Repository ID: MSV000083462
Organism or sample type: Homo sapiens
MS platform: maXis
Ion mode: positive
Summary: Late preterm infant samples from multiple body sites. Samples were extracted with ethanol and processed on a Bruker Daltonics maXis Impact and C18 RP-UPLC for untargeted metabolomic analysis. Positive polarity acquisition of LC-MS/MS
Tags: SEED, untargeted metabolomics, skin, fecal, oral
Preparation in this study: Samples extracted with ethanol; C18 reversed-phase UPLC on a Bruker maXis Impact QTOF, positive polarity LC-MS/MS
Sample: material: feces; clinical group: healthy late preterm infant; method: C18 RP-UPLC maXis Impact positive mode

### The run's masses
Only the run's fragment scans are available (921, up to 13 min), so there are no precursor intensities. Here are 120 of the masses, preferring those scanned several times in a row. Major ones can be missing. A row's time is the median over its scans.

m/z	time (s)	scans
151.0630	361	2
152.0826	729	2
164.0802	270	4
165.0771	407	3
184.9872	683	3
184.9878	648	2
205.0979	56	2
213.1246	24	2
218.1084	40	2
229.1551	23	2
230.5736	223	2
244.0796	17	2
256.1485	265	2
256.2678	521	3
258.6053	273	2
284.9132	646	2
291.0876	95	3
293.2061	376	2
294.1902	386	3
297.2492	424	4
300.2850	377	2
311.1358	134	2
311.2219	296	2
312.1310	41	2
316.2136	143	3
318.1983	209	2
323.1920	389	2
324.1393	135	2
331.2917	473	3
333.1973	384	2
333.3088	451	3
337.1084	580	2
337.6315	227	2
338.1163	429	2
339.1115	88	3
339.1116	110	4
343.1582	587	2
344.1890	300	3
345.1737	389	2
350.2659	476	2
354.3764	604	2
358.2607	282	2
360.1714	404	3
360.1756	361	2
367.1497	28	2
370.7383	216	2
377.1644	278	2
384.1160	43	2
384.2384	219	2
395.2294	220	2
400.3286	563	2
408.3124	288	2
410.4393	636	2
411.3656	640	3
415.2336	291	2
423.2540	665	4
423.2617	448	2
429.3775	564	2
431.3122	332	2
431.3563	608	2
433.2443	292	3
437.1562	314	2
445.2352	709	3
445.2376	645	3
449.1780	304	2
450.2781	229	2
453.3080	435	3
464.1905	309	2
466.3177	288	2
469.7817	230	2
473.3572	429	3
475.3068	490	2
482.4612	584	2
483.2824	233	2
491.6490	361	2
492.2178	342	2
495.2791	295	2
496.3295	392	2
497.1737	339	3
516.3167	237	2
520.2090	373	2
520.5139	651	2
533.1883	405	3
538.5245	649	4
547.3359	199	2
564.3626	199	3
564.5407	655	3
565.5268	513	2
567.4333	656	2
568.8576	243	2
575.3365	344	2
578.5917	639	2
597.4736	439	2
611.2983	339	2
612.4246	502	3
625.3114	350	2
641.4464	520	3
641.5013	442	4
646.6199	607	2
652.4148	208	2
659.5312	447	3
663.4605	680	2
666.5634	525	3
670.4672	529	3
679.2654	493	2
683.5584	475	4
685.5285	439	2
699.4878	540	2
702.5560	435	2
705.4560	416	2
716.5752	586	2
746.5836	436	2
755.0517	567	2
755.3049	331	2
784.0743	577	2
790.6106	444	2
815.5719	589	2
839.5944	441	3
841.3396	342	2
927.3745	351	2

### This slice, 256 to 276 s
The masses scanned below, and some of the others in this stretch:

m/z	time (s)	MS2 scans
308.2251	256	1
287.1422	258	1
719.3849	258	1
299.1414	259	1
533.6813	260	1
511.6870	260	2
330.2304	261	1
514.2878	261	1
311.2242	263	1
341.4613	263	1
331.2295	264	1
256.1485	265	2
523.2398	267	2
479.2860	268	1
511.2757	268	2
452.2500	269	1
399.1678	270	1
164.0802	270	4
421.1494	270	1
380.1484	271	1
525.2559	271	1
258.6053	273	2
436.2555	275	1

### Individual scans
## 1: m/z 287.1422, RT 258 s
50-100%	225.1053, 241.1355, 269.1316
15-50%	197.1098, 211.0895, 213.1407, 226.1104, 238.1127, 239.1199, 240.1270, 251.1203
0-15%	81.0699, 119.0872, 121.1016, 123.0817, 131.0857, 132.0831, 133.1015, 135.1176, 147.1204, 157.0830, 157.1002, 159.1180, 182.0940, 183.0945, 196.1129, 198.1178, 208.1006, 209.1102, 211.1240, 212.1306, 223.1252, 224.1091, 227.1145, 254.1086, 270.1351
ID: C16H19N2O3+; most likely C16H18N2O3 as [M+H]+. No structure assigned. (p = 0.80).
Annotated peaks:
  81.0699 C6H9+
  119.0872 C9H11+
  121.1016 C9H13+
  123.0817 C8H11O+
  131.0857 C10H11+
  132.0831 C9H10N+
  133.1015 C10H13+
  135.1176 C10H15+
  157.1002 C7H13N2O2+
  159.1180 C12H15+
  183.0945 C12H11N2+
  196.1129 C14H14N+ (C2H5NO3 lost)
  197.1098 C13H13N2+ (C3H6O3 lost)
  209.1102 C14H13N2+ (C2H6O3 lost)
  211.0895 C13H11N2O+ (C3H8O2 lost)
  211.1240 C14H15N2+ (C2H4O3 lost)
  213.1407 C14H17N2+ (C2H2O3 lost)
  223.1252 C15H15N2+ (CH2O2 + H2O lost)
  224.1091 C15H14NO+ (CH5NO2 lost)
  225.1053 C14H13N2O+ (C2H6O2 lost)
  239.1199 C15H15N2O+ (CH4O2 lost)
  241.1355 C15H17N2O+ (CH2O2 lost)
  251.1203 C16H15N2O+ (2 H2O lost)
  269.1316 C16H17N2O2+ (H2O lost)

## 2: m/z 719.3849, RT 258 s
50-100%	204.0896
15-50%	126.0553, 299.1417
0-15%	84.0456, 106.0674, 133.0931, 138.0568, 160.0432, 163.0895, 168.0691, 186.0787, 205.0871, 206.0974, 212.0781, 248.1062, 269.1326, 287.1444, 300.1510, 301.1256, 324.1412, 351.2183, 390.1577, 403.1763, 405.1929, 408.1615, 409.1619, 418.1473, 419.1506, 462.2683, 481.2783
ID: Ion formula probably C34H59N2O12S+. (p = 0.50).
Annotated peaks:
  126.0553 C6H8NO2+
  138.0568 C7H8NO2+
  160.0432 C6H10NO2S+
  168.0691 C5H14NO3S+
  186.0787 C8H12NO4+
  204.0896 C8H14NO5+
  205.0871 C12H13O3+
  409.1619 C19H25N2O8+

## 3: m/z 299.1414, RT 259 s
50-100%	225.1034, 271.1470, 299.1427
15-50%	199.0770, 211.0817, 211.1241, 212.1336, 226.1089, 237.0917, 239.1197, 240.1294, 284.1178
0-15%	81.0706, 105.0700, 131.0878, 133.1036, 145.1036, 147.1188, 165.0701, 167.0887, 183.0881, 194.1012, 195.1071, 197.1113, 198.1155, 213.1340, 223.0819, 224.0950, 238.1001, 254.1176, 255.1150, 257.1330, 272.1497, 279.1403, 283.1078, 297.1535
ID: C17H19N2O3+; most likely C17H18N2O3 as [M+H]+. No structure assigned. (p = 0.75).
Annotated peaks:
  81.0706 C6H9+
  105.0700 C8H9+
  131.0878 C10H11+
  133.1036 C10H13+
  145.1036 C11H13+
  147.1188 C11H15+
  165.0701 C13H9+
  167.0887 C13H11+
  199.0770 C13H11O2+
  211.1241 C14H15N2+ (C3H4O3 lost)
  225.1034 C14H13N2O+ (C3H6O2 lost)
  237.0917 C16H13O2+ (CH6N2O lost)
  239.1197 C15H15N2O+ (C2H4O2 lost)
  254.1176 C16H16NO2+ (CH3NO lost)
  255.1150 C15H15N2O2+ (C2H4O lost)
  257.1330 C15H17N2O2+ (C2H2O lost)
  271.1470 C16H19N2O2+ (CO lost)
  283.1078 C16H15N2O3+ (CH4 lost)
  299.1427 precursor

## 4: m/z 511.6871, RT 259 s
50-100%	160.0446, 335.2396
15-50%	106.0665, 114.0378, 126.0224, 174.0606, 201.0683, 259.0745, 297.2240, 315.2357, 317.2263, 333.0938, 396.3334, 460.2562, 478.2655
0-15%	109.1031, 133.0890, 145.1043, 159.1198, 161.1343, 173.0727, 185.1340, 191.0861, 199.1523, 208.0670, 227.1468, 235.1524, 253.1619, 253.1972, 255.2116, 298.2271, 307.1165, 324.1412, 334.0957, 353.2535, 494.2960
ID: Small ions: 109.1031 C8H13+.

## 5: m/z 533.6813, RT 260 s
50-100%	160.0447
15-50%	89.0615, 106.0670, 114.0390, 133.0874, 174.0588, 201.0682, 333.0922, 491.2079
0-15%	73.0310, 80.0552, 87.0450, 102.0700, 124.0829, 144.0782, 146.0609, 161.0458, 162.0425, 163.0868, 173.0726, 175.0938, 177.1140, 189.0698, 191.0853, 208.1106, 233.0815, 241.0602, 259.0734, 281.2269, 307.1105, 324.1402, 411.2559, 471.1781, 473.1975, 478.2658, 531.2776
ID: Small ions: 89.0615 C4H9O2+, 87.0450 C4H7O2+. Possible markers: 89.0615 (polyethylene glycol unit).

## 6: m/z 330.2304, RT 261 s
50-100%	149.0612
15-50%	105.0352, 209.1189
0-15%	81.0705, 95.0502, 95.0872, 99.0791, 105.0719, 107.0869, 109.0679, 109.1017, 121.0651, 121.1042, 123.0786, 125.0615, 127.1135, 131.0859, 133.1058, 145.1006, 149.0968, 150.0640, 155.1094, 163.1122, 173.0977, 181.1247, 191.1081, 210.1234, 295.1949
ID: C17H32NO5+; most likely C17H28O5 as [M+NH4]+. No structure assigned. A better scan would help confirm this. (p = 0.76).
Annotated peaks:
  105.0352 C7H5O+
  125.0615 C7H9O2+
  149.0612 C9H9O2+

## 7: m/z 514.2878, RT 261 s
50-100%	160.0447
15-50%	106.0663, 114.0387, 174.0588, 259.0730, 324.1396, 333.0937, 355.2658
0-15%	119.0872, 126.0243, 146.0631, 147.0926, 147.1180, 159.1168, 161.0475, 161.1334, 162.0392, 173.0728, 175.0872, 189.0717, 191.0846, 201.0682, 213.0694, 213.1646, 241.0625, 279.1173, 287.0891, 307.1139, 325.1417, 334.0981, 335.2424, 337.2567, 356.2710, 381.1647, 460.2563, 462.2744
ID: Ion formula C26H44NO7S+; adduct and structure open. A better scan would help confirm this. (p = 0.92).
Annotated peaks:
  106.0663 C7H8N+
  114.0387 C5H8NS+
  119.0872 C9H11+
  126.0243 C2H8NO3S+
  146.0631 C6H12NOS+
  147.1180 C11H15+
  159.1168 C12H15+
  160.0447 C6H10NO2S+
  161.1334 C12H17+
  174.0588 C7H12NO2S+
  189.0717 C15H9+
  191.0846 C15H11+
  213.0694 C17H9+
  213.1646 C16H21+
  279.1173 C22H15+
  460.2563 C26H38NO4S+ (3 H2O lost)
Chance of each structure for C26H43NO7S [M+H]+:
  7-oxo-taurodeoxycholate, CC(CCC(=O)NCCS(=O)(=O)O)C1CCC2C3C(=O)CC4CC(O)CCC4(C)C3CC(O)C12C (8%)
  CC(CCC(=O)NCCS(=O)(=O)O)C1CCC23C4C(CC(O)C12C)C1(C)CCC(O)CC1CC43O (3%)
  none of these (89%)

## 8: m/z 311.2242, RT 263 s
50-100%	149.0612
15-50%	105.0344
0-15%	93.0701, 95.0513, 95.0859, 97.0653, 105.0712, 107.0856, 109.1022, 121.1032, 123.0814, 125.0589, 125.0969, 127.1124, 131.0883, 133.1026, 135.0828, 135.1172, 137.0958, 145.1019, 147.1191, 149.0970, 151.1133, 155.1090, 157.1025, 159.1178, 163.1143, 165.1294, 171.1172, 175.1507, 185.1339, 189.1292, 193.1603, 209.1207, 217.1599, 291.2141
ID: Ion formula probably C18H31O4+. (p = 0.72).
Annotated peaks:
  95.0859 C7H11+
  97.0653 C6H9O+
  105.0344 C7H5O+
  105.0712 C8H9+
  107.0856 C8H11+
  109.1022 C8H13+
  121.1032 C9H13+
  123.0814 C8H11O+
  125.0589 C7H9O2+
  125.0969 C8H13O+
  127.1124 C8H15O+
  131.0883 C10H11+
  133.1026 C10H13+
  135.0828 C9H11O+
  135.1172 C10H15+
  137.0958 C9H13O+
  145.1019 C11H13+
  147.1191 C11H15+
  149.0612 C9H9O2+
  149.0970 C10H13O+
  155.1090 C9H15O2+
  157.1025 C12H13+
  159.1178 C12H15+
  163.1143 C11H15O+
  165.1294 C11H17O+
  175.1507 C13H19+
  209.1207 C12H17O3+

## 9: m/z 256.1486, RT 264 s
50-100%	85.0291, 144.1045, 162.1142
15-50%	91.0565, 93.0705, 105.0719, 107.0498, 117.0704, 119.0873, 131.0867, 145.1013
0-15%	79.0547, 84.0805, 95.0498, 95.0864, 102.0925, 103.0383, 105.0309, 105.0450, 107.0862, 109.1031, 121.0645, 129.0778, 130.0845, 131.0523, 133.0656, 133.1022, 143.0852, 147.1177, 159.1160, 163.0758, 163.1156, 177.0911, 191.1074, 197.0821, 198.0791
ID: Small ions: 103.0383 C4H7O3+, 84.0805 C5H10N+.

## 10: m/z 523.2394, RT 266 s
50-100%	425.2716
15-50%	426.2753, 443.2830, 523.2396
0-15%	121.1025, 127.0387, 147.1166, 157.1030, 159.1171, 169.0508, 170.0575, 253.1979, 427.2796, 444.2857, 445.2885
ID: Neutral losses: SO3 to 443.2830. Tentative formulas, best first: C27H41O6P2+, score 0.14.

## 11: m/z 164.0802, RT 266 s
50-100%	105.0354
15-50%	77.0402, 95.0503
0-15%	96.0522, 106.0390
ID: Ion formula C10H11O2+; adduct and structure open. The selected precursor is its M+1 isotope peak. (p = 0.97)

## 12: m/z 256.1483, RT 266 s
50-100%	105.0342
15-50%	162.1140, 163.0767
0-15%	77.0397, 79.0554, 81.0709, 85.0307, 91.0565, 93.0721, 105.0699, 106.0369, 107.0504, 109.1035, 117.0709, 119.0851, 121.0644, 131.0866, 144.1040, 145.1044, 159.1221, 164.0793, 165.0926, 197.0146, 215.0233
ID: Tentative formulas, best first: C12H22N3OS+, score 0.13.

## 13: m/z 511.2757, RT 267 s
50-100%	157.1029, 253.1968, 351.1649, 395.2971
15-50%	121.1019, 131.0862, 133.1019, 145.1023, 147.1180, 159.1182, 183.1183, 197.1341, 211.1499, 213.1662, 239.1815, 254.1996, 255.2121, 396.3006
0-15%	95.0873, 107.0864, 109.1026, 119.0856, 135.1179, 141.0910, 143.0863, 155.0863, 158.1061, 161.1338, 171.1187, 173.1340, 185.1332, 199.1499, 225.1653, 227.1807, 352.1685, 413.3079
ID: C27H43O7S+; most likely C27H42O7S as [M+H]+. No structure assigned. (p = 0.75). Class: Steroids and steroid derivatives.
Annotated peaks:
  95.0873 C7H11+
  107.0864 C8H11+
  109.1026 C8H13+
  119.0856 C9H11+
  121.1019 C9H13+
  131.0862 C10H11+
  133.1019 C10H13+
  135.1179 C10H15+
  141.0910 C8H13O2+
  143.0863 C11H11+
  145.1023 C11H13+
  147.1180 C11H15+
  155.0863 C12H11+
  157.1029 C12H13+
  159.1182 C12H15+
  161.1338 C12H17+
  171.1187 C13H15+
  173.1340 C13H17+
  183.1183 C14H15+
  185.1332 C14H17+
  197.1341 C15H17+
  199.1499 C15H19+
  211.1499 C16H19+
  225.1653 C17H21+
  227.1807 C17H23+
  239.1815 C18H23+
  253.1968 C19H25+
  255.2121 C19H27+
  351.1649 C19H27O4S+
  395.2971 C24H43O2S+
  413.3079 C27H41O3+ (H2O4S lost)

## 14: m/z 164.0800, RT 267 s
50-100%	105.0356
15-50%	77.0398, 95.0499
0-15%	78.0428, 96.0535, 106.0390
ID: Ion formula C10H11O2+; adduct and structure open. The selected precursor is its M+1 isotope peak. (p = 0.97)

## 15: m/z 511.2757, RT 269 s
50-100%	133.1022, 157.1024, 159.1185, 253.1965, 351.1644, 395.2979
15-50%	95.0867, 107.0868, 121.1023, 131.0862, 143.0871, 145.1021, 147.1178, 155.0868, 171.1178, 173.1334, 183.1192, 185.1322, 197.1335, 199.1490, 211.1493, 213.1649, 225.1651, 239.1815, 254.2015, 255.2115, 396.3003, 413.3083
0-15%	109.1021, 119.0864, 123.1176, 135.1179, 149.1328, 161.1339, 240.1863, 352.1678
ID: C27H43O7S+; most likely C27H42O7S as [M+H]+. No structure assigned. (p = 0.75). Class: Steroids and steroid derivatives.
Annotated peaks:
  95.0867 C7H11+
  107.0868 C8H11+
  109.1021 C8H13+
  119.0864 C9H11+
  121.1023 C9H13+
  123.1176 C9H15+
  131.0862 C10H11+
  133.1022 C10H13+
  135.1179 C10H15+
  143.0871 C11H11+
  145.1021 C11H13+
  147.1178 C11H15+
  149.1328 C11H17+
  155.0868 C12H11+
  157.1024 C12H13+
  159.1185 C12H15+
  161.1339 C12H17+
  171.1178 C13H15+
  173.1334 C13H17+
  183.1192 C14H15+
  185.1322 C14H17+
  197.1335 C15H17+
  199.1490 C15H19+
  211.1493 C16H19+
  213.1649 C16H21+
  225.1651 C17H21+
  239.1815 C18H23+
  253.1965 C19H25+
  255.2115 C19H27+
  351.1644 C19H27O4S+
  395.2979 C24H43O2S+
  413.3083 C27H41O3+ (H2O4S lost)

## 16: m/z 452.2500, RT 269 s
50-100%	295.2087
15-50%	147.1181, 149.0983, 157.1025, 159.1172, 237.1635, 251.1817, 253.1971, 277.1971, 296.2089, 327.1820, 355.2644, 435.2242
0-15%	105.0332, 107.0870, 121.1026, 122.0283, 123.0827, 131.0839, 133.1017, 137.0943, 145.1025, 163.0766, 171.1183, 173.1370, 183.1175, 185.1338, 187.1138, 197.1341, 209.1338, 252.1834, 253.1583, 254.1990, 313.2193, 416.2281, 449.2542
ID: C24H38NO5S+; most likely C24H37NO5S as [M+H]+. No structure assigned. (p = 0.73).
Annotated peaks:
  105.0332 C7H5O+
  107.0870 C8H11+
  121.1026 C9H13+
  122.0283 C3H8NO2S+
  123.0827 C8H11O+
  133.1017 C10H13+
  145.1025 C11H13+
  147.1181 C11H15+
  149.0983 C10H13O+
  157.1025 C12H13+
  159.1172 C12H15+
  163.0766 C10H11O2+
  171.1183 C13H15+
  173.1370 C10H21S+
  183.1175 C14H15+
  185.1338 C14H17+
  187.1138 C13H15O+
  197.1341 C15H17+
  209.1338 C16H17+
  237.1635 C18H21+
  253.1583 C18H21O+
  253.1971 C19H25+
  277.1971 C21H25+
  296.2089 C17H30NOS+
  327.1820 C21H27OS+
  355.2644 C24H35O2+ (H3NO3S lost)
  416.2281 C24H34NO3S+ (2 H2O lost)
  435.2242 C24H35O5S+ (NH3 lost)

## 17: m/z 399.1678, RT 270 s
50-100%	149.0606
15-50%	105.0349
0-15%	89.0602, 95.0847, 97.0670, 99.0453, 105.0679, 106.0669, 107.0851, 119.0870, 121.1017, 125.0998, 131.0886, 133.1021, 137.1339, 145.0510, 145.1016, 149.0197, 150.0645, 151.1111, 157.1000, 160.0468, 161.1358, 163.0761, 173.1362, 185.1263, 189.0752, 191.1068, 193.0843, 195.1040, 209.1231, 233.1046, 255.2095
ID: C19H27O9+; most likely C19H26O9 as [M+H]+. No structure assigned. (p = 0.85). Class: Benzene and substituted derivatives.
Annotated peaks:
  99.0453 C5H7O2+
  105.0349 C7H5O+
  121.1017 C9H13+
  133.1021 C10H13+
  149.0606 C9H9O2+
Chance of each structure for C19H26O9 [M+H]+:
  O=C(O)CCC(=O)OCCOCCOCCOCCOC(=O)c1ccccc1 (in silico) (20%)
  none of these (80%)

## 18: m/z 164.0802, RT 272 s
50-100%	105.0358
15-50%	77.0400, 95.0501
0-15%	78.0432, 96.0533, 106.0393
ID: Ion formula C10H11O2+; adduct and structure open. The selected precursor is its M+1 isotope peak. (p = 0.97)

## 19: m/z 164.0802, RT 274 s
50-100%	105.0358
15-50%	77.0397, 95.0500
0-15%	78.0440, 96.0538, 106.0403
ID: C10H11O2+; most likely C10H10O2 as [M+H]+. No structure assigned. The selected precursor is its M+1 isotope peak. (p = 0.88)

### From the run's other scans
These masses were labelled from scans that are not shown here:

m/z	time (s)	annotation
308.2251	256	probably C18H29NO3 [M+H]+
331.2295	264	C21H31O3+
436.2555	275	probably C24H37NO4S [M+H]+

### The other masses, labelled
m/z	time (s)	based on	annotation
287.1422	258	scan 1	probably C16H18N2O3 [M+H]+
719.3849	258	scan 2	tentatively C34H59N2O12S+
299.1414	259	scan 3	probably C17H18N2O3 [M+H]+
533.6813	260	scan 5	unknown
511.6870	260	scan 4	unknown
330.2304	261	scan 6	probably C17H28O5 [M+NH4]+
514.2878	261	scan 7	probably C26H44NO7S+
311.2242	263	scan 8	tentatively C18H31O4+
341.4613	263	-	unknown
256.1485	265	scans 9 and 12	unknown
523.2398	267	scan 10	unknown
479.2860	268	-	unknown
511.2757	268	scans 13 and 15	probably C27H42O7S [M+H]+
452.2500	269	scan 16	probably C24H37NO5S [M+H]+
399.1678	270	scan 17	probably C19H26O9 [M+H]+
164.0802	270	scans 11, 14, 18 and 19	perhaps an isotope peak of C10H11O2+
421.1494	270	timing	probably [M+Na]+ of the molecule that gives 399.1678 (C19H26O9)
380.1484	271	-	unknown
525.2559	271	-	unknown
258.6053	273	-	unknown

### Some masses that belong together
- At 270 s, 2 masses probably come from one molecule, C19H26O9: 399.1678 [M+H]+ and 421.1494 [M+Na]+.